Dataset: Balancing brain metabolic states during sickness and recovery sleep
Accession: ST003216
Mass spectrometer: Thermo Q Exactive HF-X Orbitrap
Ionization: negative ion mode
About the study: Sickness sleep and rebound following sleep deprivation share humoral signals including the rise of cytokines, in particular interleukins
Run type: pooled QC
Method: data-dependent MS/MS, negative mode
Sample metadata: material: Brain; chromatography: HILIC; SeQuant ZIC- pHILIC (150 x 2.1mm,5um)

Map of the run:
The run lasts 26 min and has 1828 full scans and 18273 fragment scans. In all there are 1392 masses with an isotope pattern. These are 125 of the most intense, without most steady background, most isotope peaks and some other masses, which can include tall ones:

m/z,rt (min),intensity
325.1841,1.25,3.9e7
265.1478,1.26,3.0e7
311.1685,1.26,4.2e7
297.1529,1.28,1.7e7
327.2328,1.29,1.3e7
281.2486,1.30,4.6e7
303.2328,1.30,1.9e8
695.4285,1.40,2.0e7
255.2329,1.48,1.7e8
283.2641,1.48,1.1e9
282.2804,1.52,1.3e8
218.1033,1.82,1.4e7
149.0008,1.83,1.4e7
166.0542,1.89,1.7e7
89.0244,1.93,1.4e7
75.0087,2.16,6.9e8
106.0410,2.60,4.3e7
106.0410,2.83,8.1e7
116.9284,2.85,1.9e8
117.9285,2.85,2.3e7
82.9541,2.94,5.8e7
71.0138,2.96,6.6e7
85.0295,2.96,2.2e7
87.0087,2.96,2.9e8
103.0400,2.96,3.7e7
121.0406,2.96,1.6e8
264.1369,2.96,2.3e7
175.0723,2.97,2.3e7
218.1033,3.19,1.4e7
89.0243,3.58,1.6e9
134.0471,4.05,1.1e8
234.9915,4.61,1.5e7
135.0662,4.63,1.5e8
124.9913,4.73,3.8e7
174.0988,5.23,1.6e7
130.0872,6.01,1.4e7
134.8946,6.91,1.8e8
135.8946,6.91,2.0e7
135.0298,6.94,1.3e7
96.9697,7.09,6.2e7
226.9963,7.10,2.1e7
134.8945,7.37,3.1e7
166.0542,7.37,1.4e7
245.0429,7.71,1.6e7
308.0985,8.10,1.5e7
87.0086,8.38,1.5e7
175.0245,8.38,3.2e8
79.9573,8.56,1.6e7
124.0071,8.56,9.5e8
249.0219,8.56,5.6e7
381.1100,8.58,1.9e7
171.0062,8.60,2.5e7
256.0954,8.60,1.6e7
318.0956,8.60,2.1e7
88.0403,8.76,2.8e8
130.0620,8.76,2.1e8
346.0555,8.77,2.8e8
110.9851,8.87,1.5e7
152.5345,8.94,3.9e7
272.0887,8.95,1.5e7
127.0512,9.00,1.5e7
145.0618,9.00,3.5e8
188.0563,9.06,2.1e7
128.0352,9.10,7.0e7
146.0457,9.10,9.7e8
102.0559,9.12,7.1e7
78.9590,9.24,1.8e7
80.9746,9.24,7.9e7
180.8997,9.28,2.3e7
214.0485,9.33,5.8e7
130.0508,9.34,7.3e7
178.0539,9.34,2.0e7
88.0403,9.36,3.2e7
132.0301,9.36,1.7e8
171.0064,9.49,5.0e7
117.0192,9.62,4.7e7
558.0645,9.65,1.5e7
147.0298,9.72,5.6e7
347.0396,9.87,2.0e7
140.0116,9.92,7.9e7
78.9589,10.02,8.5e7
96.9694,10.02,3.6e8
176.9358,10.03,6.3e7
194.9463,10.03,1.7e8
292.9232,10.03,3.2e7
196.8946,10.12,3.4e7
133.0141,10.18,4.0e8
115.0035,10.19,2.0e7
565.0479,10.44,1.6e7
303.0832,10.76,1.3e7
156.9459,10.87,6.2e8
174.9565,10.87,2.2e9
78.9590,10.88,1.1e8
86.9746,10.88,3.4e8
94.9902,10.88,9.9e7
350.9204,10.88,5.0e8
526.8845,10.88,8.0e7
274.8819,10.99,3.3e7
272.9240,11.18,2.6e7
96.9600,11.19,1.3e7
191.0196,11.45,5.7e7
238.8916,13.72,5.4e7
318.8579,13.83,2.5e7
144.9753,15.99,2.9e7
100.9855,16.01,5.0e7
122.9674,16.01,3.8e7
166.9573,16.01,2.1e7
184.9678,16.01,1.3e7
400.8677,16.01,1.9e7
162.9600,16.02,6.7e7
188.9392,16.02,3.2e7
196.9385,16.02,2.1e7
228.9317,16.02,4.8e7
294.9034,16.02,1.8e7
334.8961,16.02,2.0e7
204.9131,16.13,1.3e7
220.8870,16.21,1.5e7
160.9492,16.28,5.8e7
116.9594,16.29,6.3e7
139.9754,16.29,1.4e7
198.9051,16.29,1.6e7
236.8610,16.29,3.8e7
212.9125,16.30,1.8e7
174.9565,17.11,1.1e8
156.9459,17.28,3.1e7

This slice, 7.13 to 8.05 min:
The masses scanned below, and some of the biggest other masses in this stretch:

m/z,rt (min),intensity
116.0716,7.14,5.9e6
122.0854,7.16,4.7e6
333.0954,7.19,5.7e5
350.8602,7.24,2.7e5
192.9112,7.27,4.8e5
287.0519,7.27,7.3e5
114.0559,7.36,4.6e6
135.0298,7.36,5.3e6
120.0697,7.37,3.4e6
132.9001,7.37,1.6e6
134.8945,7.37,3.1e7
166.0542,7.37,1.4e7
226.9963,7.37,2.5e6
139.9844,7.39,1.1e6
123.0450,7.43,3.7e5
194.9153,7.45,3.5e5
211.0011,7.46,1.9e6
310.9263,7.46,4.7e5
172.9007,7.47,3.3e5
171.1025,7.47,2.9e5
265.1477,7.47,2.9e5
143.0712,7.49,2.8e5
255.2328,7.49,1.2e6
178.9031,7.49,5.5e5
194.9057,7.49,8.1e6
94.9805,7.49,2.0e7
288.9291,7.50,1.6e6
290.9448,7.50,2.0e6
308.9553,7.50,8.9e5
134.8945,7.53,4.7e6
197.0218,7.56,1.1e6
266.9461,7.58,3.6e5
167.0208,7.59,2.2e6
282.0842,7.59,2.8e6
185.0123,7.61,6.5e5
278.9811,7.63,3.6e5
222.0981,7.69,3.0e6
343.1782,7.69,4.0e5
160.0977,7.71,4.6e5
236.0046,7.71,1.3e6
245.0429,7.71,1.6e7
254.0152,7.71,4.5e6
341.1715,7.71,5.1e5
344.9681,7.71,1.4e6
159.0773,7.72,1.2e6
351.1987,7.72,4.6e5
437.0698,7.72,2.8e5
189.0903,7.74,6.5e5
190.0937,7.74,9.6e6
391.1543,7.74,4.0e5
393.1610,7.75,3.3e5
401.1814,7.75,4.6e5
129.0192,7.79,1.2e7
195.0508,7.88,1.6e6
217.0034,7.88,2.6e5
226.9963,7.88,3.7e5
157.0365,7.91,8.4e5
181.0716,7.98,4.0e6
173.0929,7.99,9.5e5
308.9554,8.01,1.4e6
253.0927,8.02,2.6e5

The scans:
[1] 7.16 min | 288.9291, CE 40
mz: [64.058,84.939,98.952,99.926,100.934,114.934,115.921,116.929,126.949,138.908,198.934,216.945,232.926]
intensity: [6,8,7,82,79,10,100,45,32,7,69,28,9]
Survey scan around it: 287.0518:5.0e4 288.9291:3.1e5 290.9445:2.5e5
Likely inorganic or metal-containing ion. (p = 0.80)

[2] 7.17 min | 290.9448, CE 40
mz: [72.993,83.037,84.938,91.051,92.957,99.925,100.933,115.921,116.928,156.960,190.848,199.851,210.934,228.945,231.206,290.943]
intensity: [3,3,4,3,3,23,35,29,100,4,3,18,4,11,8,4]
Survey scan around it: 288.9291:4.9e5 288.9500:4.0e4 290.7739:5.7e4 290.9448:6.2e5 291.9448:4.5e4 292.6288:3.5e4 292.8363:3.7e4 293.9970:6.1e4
Likely inorganic or metal-containing ion. (p = 0.80)

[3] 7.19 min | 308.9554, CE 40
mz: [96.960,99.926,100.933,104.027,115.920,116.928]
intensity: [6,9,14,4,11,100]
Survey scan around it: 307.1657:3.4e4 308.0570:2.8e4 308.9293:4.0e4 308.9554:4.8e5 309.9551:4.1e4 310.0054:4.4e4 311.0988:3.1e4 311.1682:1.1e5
Likely inorganic or metal-containing ion. (p = 0.80)

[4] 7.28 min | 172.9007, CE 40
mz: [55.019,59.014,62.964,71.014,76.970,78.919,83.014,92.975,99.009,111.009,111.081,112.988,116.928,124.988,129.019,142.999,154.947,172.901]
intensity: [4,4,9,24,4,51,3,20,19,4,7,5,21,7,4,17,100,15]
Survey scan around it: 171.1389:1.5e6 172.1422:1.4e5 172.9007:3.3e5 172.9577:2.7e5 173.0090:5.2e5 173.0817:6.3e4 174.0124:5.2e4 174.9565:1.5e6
No confident formula. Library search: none. The spectrum may be mixed.

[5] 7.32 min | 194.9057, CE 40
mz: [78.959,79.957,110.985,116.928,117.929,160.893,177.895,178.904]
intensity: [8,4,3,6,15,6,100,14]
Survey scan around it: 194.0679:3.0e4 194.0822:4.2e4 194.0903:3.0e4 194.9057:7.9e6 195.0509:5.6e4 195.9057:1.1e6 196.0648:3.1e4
Likely inorganic or metal-containing ion. (p = 0.80)

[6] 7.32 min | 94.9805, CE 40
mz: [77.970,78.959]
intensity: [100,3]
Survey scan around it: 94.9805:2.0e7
Tentative composition CH3O3S-. This spectrum alone may not be enough to confirm it. Some main peaks are unassigned, so the spectrum may be mixed.

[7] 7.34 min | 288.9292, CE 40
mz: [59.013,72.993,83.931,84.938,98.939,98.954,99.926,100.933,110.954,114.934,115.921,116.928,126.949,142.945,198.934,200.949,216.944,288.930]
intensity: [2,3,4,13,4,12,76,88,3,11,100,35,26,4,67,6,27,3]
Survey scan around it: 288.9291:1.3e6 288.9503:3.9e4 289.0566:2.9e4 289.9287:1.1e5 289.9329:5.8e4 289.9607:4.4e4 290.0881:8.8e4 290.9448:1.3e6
Likely inorganic or metal-containing ion. (p = 0.80)

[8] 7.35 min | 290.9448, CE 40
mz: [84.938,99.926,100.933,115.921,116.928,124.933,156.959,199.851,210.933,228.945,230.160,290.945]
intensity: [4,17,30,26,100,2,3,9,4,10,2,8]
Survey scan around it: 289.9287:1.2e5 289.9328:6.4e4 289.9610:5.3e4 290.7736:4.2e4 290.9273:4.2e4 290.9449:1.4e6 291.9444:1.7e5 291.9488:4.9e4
Likely inorganic or metal-containing ion. (p = 0.80)

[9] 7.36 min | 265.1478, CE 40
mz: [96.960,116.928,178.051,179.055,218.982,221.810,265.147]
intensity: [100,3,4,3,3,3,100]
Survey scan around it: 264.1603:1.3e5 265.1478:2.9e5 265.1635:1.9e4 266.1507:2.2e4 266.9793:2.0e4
[M-H]- of C12H26O4S; a weak lead is Dodecyl sulfate, CCCCCCCCCCCCOS(=O)(=O)O or something close to it. (p = 0.52). Class: Organic sulfuric acids and derivatives.
Peaks: 96.960 = HO4S-; 265.147 = C12H25O4S- (precursor)

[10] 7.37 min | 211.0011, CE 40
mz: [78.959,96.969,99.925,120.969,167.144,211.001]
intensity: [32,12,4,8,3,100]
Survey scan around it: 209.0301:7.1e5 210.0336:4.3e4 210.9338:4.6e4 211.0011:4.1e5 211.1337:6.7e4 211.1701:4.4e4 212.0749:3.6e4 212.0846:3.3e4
Ion formula C5H8O7P-; adduct and structure open. (p = 0.99).
Peaks: 78.959 = O3P-; 96.969 = H2O4P-; 120.969 = C2H2O4P- (C3H6O3 lost); 211.001 = C5H8O7P- (precursor)

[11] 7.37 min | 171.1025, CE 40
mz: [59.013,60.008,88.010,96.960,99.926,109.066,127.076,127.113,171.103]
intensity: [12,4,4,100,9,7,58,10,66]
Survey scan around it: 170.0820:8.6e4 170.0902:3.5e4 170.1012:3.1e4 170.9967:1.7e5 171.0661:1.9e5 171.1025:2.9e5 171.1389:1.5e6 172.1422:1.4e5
Tentative composition C9H15O3-. The spectrum may be mixed.

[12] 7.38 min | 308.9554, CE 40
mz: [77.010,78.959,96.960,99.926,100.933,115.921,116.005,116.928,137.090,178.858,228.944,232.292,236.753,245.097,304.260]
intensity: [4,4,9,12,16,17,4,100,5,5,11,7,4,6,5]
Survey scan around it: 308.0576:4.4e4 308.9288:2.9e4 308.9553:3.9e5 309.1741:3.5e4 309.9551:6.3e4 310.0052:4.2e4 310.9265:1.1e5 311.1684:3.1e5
Likely inorganic or metal-containing ion. (p = 0.80)

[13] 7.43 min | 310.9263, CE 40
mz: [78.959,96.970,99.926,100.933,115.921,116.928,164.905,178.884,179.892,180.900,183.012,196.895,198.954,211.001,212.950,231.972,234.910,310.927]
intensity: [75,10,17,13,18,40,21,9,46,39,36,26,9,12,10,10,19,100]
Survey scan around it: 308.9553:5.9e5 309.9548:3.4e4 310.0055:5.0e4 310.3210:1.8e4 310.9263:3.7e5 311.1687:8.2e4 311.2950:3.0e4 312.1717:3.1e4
Likely inorganic or metal-containing ion. (p = 0.80)

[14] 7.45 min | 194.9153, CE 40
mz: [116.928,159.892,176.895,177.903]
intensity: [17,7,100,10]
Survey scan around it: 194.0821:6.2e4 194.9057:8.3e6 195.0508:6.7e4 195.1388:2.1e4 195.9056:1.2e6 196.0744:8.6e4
Likely inorganic or metal-containing ion. (p = 0.80) The spectrum may be mixed.

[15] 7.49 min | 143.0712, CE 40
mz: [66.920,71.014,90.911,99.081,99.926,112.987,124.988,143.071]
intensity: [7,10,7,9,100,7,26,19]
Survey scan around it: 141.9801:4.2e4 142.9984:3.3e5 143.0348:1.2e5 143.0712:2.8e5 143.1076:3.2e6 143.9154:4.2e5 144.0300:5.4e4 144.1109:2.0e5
Tentative composition C7H11O3-. The spectrum may be mixed.

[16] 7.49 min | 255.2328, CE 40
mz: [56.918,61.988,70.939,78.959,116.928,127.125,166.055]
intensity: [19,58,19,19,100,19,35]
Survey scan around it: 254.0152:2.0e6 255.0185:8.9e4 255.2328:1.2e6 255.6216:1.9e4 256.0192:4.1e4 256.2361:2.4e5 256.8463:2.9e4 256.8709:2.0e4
Tentative composition C16H31O2-. Some main peaks are unassigned, so the spectrum may be mixed.

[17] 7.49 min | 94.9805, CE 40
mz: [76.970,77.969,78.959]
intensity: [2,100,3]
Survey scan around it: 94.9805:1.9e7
Tentative composition CH3O3S-. This spectrum alone may not be enough to confirm it. Some main peaks are unassigned, so the spectrum may be mixed.

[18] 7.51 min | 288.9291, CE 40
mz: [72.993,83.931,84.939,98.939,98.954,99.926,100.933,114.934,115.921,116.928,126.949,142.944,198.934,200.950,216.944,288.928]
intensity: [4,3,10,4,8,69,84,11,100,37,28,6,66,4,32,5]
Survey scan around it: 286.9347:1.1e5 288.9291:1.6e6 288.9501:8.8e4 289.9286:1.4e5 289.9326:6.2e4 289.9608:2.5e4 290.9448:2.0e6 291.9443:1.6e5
Likely inorganic or metal-containing ion. (p = 0.80)

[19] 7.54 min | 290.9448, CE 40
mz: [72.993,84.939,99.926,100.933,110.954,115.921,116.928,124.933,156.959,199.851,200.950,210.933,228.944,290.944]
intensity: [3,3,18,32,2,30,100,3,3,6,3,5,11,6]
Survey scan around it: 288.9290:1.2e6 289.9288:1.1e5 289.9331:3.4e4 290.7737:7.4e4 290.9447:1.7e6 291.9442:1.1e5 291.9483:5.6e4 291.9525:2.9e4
Likely inorganic or metal-containing ion. (p = 0.80)

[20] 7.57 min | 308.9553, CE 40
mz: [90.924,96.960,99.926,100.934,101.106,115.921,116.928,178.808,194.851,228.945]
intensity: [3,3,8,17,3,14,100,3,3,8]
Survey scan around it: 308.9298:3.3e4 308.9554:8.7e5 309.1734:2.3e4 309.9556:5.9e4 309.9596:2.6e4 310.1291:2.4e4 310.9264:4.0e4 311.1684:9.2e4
Likely inorganic or metal-containing ion. (p = 0.80)

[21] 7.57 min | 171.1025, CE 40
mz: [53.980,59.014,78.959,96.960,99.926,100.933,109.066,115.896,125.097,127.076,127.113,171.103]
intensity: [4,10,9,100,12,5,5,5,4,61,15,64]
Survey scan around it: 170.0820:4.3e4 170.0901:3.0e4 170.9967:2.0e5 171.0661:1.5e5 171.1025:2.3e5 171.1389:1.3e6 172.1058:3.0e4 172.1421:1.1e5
Tentative composition C9H15O3-. The spectrum may be mixed.

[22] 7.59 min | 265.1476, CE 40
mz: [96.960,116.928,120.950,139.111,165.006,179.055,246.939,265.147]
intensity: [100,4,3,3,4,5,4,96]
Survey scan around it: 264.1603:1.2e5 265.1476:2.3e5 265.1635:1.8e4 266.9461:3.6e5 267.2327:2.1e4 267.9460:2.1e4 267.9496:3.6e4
Candidate ion formulas, none certain: C12H25O4S- 0.44. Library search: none.

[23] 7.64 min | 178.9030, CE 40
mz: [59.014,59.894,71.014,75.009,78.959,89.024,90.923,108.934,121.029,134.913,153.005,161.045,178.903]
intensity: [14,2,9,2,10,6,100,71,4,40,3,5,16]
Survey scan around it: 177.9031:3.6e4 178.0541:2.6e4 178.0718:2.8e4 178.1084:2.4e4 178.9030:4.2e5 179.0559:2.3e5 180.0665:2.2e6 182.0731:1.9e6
Likely inorganic or metal-containing ion. (p = 0.80)

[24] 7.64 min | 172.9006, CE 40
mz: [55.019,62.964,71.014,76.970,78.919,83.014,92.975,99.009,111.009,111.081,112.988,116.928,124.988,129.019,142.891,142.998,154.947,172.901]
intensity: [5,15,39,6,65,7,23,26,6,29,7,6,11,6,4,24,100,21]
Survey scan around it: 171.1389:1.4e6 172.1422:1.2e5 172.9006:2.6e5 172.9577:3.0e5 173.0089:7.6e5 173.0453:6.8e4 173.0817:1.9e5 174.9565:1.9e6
No confident formula. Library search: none. The spectrum may be mixed.

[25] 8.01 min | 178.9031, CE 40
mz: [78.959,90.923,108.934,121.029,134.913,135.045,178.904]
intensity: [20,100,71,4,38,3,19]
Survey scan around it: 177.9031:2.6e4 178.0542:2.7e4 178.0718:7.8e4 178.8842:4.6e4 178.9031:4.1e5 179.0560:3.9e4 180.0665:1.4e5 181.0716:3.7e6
Likely inorganic or metal-containing ion. (p = 0.80)

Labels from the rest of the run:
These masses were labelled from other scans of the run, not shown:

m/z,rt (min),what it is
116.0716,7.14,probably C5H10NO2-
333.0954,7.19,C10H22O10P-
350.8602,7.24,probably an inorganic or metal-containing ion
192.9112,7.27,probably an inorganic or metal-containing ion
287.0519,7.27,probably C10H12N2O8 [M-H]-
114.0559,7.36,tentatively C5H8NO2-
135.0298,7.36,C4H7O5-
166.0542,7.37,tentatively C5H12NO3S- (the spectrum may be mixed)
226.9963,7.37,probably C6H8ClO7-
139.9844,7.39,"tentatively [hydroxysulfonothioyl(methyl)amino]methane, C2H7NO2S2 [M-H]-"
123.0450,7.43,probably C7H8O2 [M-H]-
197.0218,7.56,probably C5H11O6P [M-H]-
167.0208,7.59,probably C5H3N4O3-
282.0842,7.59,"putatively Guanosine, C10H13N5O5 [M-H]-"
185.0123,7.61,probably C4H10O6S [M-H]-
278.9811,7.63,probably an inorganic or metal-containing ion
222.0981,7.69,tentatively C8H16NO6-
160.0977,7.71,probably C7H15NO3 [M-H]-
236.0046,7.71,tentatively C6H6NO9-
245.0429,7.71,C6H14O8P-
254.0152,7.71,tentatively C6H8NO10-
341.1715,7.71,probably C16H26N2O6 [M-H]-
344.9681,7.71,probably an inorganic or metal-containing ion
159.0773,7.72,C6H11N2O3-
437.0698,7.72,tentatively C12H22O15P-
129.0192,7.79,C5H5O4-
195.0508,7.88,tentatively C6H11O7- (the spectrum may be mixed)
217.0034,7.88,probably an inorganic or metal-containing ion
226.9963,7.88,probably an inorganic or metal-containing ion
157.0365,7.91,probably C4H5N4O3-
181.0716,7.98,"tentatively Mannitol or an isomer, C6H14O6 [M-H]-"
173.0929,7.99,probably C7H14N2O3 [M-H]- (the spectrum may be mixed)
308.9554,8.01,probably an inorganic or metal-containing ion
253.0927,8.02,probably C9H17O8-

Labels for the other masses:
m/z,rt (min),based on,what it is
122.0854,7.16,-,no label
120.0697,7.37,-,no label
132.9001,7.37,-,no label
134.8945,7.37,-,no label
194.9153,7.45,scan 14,probably an inorganic or metal-containing ion
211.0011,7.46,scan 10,C5H8O7P-
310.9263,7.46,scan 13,probably an inorganic or metal-containing ion
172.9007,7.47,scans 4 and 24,no label
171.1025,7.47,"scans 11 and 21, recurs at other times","tentatively C9H15O3- (the spectrum may be mixed) (perhaps background, or a peak's tail)"
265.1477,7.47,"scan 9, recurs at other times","tentatively Dodecyl sulfate or an isomer, C12H26O4S [M-H]-, usually a lab contaminant (perhaps background, or a peak's tail)"
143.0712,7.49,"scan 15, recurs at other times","tentatively C7H11O3- (the spectrum may be mixed) (perhaps background, or a peak's tail)"
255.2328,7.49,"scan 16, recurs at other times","tentatively C16H31O2- (the spectrum may be mixed) (perhaps background, or a peak's tail)"
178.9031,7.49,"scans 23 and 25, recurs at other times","probably an inorganic or metal-containing ion (perhaps background, or a peak's tail)"
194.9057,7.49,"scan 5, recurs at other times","probably an inorganic or metal-containing ion (perhaps background, or a peak's tail)"
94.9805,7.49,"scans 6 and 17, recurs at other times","tentatively CH3O3S- (the spectrum may be mixed) (perhaps background, or a peak's tail)"
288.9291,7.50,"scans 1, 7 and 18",probably an inorganic or metal-containing ion
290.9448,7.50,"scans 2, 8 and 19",probably an inorganic or metal-containing ion
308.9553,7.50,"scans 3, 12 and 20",probably an inorganic or metal-containing ion
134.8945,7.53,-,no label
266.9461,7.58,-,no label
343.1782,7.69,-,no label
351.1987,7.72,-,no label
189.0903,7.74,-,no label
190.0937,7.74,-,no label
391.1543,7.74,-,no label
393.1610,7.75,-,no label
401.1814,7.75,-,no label